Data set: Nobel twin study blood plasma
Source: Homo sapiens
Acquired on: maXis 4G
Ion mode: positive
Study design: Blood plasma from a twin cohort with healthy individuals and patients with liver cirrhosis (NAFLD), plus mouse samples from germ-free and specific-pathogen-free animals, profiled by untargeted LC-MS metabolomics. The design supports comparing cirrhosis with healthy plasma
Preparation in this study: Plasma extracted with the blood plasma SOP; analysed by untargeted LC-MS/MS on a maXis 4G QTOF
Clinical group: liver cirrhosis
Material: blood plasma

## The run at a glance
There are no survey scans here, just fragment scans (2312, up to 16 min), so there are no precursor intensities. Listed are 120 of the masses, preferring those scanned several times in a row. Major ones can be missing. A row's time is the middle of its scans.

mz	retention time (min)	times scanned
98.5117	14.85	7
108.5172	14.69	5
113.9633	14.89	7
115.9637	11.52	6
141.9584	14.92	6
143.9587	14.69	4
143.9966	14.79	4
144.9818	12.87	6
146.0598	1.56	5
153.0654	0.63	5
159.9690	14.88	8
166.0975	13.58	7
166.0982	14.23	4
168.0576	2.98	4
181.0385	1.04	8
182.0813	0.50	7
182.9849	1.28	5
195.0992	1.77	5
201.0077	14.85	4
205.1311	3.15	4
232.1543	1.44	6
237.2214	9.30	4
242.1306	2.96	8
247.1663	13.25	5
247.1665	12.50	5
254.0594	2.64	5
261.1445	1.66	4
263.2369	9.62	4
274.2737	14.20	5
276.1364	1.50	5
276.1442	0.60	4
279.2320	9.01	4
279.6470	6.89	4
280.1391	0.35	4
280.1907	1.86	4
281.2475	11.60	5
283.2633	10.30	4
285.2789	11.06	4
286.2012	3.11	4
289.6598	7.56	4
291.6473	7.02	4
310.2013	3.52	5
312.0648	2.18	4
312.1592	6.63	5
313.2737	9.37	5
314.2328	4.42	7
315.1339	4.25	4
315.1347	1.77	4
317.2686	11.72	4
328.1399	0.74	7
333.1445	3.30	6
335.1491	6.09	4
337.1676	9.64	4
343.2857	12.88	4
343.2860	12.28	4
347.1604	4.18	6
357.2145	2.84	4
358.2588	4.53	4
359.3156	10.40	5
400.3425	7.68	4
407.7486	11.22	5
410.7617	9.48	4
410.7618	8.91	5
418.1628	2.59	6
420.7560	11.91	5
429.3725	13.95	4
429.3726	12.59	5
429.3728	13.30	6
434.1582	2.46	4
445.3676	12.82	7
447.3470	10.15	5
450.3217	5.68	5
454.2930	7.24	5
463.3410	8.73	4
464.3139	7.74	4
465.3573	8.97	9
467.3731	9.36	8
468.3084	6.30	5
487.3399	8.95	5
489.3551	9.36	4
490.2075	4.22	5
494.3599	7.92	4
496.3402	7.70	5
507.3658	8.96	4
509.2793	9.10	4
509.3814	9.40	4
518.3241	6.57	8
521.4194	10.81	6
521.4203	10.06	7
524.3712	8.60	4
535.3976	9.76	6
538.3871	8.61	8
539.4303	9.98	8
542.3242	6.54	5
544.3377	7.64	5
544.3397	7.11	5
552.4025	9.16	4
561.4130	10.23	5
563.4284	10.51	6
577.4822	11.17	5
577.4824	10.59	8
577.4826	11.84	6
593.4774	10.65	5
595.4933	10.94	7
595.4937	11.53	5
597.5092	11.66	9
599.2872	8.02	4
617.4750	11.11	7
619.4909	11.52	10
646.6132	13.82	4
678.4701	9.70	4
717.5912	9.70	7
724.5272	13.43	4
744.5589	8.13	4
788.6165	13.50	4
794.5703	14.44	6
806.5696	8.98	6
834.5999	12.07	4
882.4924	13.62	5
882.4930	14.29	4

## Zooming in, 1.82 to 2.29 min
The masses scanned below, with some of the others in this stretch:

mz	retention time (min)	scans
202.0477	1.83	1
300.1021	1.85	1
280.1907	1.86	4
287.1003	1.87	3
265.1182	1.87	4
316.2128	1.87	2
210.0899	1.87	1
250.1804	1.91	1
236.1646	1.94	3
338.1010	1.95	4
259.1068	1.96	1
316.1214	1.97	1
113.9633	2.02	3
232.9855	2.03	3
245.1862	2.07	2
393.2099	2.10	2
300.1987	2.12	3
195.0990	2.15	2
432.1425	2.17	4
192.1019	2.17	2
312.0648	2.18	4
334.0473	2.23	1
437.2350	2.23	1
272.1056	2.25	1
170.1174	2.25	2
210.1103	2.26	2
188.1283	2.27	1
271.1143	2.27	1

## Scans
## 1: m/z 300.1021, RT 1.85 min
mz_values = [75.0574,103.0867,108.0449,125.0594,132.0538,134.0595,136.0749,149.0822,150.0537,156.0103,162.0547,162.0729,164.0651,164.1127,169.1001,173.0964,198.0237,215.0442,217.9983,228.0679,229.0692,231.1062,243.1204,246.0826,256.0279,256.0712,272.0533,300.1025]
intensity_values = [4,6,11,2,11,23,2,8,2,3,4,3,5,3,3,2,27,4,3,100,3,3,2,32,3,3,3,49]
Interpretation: By mass alone: 103.0867 C4H11N2O+.

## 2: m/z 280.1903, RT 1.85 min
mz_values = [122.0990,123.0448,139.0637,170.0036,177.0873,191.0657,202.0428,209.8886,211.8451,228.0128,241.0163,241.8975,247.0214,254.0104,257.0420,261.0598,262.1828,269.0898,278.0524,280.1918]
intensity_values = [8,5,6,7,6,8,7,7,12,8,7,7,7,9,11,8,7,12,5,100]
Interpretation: The ion is C16H26NO3+. This scan alone may not settle the call.

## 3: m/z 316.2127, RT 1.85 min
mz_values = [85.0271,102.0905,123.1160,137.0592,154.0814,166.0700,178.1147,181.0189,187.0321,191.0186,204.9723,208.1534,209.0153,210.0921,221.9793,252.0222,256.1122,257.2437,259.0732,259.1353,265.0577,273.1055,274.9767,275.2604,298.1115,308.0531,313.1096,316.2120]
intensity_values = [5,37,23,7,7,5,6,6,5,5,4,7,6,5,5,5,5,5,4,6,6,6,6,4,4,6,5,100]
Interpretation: Best ion formula, uncertain: C16H30NO5+. This scan alone may not settle the call.

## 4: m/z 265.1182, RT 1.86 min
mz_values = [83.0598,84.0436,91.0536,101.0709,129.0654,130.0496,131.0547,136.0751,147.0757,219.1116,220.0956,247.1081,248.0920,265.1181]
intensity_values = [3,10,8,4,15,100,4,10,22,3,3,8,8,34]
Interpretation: Neutral formula C13H16N2O4 ([M+H]+); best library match Phenylacetylglutamine, SMILES N=C(O)CCC(N=C(O)Cc1ccccc1)C(=O)O.
Assigned peaks:
- 83.0598: C4H7N2+
- 84.0436: C4H6NO+
- 91.0536: C7H7+ benzyl/tropylium
- 101.0709: C4H9N2O+
- 129.0654: C5H9N2O2+
- 130.0496: C5H8NO3+
- 136.0751: C8H10NO+
- 147.0757: C5H11N2O3+
- 219.1116: C12H15N2O2+ loss of CH2O2
- 247.1081: C13H15N2O3+ loss of H2O
- 248.0920: C13H14NO4+ loss of NH3
- 265.1181: C13H17N2O4+ precursor

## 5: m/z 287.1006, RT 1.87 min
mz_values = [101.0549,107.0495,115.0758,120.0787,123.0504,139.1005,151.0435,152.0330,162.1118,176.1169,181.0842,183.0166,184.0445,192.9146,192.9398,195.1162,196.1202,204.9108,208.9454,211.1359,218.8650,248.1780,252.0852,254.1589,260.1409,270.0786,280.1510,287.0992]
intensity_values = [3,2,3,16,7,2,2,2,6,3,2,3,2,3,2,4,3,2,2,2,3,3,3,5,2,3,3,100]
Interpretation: Appears at about the same time as scan 4, and the two masses fit one molecule, C13H16N2O4, as [M+H]+ there and [M+Na]+ here. So this ion is probably C13H16N2NaO4+.

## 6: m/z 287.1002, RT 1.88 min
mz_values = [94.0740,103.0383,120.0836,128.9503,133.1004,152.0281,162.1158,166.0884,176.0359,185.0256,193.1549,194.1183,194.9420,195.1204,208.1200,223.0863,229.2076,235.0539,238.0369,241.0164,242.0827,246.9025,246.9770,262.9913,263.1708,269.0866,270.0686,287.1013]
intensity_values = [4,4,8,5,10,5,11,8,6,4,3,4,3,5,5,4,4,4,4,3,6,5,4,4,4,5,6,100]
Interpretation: Elutes with scan 4, and together they fit one molecule, C13H16N2O4, as [M+H]+ there and [M+Na]+ here. So this ion is probably C13H16N2NaO4+.

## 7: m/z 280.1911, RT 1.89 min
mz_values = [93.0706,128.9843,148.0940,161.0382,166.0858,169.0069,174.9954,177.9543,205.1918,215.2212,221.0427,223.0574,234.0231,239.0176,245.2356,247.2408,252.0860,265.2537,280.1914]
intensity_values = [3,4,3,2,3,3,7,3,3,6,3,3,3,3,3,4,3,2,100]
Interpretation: Best ion formula, uncertain: C16H26NO3+. This scan alone may not settle the call.

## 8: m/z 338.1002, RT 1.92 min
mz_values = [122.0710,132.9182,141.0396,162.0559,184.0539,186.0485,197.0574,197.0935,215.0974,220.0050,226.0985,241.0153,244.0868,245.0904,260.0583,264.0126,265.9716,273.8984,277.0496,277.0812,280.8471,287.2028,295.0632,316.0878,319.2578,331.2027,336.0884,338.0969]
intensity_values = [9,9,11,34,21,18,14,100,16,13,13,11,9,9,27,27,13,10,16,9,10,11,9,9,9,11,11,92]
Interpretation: By mass alone: 122.0710 C6H8N3+.

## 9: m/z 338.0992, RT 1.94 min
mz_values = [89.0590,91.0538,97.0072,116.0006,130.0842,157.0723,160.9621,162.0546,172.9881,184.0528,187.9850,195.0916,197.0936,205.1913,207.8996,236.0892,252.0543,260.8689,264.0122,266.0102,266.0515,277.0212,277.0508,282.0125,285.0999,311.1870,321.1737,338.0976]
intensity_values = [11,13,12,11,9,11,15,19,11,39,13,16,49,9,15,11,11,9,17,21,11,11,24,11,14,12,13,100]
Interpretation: By mass alone: 91.0538 C7H7+, 89.0590 C4H9O2+. Commonly read as 91.0538 (benzyl or tropylium), 89.0590 (polyethylene glycol unit), though other structures fit.

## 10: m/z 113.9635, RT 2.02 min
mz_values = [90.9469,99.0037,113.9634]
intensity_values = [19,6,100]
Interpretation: Likely inorganic or metal-containing ion. This scan alone may not settle the call.

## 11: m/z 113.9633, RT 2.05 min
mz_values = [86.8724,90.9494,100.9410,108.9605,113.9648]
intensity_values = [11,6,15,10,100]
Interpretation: Likely inorganic or metal-containing ion.

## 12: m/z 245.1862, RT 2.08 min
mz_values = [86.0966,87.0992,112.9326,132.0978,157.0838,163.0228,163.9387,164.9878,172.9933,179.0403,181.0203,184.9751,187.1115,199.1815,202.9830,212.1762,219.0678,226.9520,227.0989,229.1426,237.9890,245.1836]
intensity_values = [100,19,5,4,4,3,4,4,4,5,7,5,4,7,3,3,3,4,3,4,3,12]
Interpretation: Likely formula C12H24N2O3 ([M+H]+, ion C12H25N2O3+). Likely class: Carboxylic acids and derivatives. This scan alone may not settle the call.
Possible structures for C12H24N2O3 [M+H]+ (probability):
- Leucylleucine, CC(C)CC(N)C(=O)NC(CC(C)C)C(=O)O, p=0.24
- H-Leu-Ile-OH, CCC(C)C(NC(=O)C(N)CC(C)C)C(=O)O, p=0.11
- H-Ile-Leu-OH, CCC(C)C(N)C(=O)NC(CC(C)C)C(=O)O, p=0.04
- other, p=0.61
Assigned peaks:
- 86.0966: C5H12N+
- 245.1836: C12H25N2O3+ precursor

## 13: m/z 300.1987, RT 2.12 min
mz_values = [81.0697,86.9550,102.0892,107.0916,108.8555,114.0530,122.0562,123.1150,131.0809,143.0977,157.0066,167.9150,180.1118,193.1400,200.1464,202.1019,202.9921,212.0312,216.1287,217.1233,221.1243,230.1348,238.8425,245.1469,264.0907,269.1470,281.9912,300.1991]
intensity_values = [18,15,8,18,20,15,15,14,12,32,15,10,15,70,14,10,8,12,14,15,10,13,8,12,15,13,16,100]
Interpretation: By mass alone: 131.0809 C5H11N2O2+, 81.0697 C6H9+.

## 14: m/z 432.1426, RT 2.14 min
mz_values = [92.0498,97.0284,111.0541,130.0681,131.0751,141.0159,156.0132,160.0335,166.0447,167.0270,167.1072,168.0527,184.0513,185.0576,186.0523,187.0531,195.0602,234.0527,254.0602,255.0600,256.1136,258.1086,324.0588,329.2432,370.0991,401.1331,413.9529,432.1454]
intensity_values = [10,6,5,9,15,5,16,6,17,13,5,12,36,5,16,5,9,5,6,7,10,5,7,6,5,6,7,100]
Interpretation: By mass alone: 97.0284 C5H5O2+, 92.0498 C6H6N+.

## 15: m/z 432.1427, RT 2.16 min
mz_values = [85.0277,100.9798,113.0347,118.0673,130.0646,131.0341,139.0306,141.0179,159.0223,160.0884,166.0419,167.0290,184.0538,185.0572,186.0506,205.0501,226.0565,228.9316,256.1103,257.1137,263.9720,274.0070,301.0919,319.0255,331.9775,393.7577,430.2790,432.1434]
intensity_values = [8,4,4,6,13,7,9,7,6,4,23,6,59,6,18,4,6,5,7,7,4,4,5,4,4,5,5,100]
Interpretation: Mass differences fit C6H8O6 to 256.1103. By mass alone: 141.0179 C6H5O4+, 131.0341 C5H7O4+, 130.0646 C9H8N+, 113.0347 C4H5N2O2+. Commonly read as 130.0646 (indole methylene), though other structures fit.

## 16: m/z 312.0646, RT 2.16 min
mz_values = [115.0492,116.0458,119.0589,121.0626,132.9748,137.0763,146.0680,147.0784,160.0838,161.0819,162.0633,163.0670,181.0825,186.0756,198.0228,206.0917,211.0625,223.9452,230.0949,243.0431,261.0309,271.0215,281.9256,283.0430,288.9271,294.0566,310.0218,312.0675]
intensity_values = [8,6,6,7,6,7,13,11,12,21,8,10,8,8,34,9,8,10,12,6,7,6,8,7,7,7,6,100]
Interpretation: Not annotated.

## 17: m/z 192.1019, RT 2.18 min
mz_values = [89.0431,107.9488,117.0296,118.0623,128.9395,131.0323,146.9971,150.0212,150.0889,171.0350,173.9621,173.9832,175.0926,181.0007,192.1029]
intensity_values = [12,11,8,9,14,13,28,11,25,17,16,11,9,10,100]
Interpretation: The ion is C11H14NO2+. This scan alone may not settle the call. Some main peaks are unassigned, so the spectrum may be mixed.

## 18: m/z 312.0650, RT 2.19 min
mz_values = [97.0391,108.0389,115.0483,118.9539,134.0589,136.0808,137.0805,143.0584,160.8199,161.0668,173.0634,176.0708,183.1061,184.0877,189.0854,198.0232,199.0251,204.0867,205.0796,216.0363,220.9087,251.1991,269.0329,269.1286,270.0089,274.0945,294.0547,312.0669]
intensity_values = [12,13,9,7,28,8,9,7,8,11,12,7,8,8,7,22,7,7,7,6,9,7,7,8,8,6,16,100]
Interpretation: Mass differences fit H2O to 294.0547. By mass alone: 97.0391 C4H5N2O+.

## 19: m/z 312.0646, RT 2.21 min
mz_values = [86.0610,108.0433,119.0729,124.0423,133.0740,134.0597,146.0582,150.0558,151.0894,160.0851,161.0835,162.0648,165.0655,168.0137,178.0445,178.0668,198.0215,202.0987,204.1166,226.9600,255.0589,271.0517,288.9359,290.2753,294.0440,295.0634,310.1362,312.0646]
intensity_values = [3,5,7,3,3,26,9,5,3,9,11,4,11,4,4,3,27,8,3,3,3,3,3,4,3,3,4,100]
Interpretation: Likely formula C12H13N3O5S ([M+H]+, ion C12H14N3O5S+).

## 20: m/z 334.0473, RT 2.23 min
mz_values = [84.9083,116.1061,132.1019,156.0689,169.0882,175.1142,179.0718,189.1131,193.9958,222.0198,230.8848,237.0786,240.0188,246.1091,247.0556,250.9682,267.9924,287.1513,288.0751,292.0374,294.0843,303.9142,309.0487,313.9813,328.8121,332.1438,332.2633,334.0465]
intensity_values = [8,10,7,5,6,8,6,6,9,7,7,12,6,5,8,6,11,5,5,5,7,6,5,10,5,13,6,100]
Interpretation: Elutes with scan 19, and the two masses fit one molecule, C12H13N3O5S, as [M+H]+ there and [M+Na]+ here. So this ion is probably C12H13N3NaO5S+.

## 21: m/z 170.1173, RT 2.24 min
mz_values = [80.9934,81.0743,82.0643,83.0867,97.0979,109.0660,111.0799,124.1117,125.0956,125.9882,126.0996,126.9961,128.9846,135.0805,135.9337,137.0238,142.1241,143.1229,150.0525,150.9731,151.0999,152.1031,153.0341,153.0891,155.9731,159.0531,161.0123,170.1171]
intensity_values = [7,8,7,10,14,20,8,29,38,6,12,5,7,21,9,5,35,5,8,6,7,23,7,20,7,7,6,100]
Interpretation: The ion is C9H16NO2+.

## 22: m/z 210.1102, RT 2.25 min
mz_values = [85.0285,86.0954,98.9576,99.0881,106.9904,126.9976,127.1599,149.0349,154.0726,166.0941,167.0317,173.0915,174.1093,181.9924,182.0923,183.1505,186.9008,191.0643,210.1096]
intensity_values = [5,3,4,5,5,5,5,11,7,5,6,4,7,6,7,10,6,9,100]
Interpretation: Best ion formula, uncertain: C9H17NNaO3+. This scan alone may not settle the call.

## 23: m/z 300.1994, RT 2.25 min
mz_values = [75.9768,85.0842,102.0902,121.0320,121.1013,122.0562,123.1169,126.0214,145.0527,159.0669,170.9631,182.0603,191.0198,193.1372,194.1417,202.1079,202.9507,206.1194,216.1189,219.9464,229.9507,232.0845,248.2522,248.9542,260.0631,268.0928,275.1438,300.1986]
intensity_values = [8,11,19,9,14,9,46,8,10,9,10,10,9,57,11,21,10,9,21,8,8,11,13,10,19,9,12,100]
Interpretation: By mass alone: 123.1169 C9H15+, 121.1013 C9H13+.

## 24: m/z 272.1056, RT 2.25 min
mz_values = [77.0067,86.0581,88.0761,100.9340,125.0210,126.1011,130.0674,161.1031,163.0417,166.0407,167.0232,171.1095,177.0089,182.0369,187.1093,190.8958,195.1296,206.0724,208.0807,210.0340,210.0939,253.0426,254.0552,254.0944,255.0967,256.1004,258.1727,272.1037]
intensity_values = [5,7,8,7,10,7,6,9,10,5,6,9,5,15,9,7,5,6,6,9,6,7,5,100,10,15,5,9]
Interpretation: Mass differences fit H2O to 254.0944. By mass alone: 88.0761 C4H10NO+.

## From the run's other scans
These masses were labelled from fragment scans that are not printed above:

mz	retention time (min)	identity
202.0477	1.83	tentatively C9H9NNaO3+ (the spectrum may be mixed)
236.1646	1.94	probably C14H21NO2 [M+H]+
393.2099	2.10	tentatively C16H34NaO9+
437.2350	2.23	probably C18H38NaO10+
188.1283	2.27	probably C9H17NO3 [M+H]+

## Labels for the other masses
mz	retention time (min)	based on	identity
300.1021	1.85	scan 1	unlabelled
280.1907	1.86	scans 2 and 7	probably C16H26NO3+
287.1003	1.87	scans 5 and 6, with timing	probably [M+Na]+ of the molecule that gives 265.1182 (putatively Phenylacetylglutamine)
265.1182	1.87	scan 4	putatively Phenylacetylglutamine, C13H16N2O4 [M+H]+
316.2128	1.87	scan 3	tentatively C16H30NO5+
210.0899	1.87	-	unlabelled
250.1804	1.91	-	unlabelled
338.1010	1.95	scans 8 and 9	unlabelled
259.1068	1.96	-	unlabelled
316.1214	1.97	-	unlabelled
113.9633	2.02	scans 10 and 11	probably an inorganic or metal-containing ion
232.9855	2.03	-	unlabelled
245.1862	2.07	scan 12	probably C12H24N2O3 [M+H]+
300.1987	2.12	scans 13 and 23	unlabelled
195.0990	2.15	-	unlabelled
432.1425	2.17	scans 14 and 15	unlabelled
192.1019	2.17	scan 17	probably C11H14NO2+ (the spectrum may be mixed)
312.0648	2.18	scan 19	probably C12H13N3O5S [M+H]+
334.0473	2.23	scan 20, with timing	probably [M+Na]+ of the molecule that gives 312.0648 (C12H13N3O5S)
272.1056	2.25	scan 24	unlabelled
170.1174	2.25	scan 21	probably C9H16NO2+
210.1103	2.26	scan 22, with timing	probably [M+Na]+ of the molecule that gives 188.1283 (C9H17NO3)
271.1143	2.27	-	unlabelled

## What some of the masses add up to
- At 1.87 min, 2 masses probably come from one molecule, putatively Phenylacetylglutamine (C13H16N2O4): 265.1182 [M+H]+ and 287.1003 [M+Na]+.
- At 2.18 min, 2 masses probably come from one molecule, C12H13N3O5S: 312.0648 [M+H]+ and 334.0473 [M+Na]+.
- At 2.27 min, 2 masses probably come from one molecule, C9H17NO3: 188.1283 [M+H]+ and 210.1103 [M+Na]+.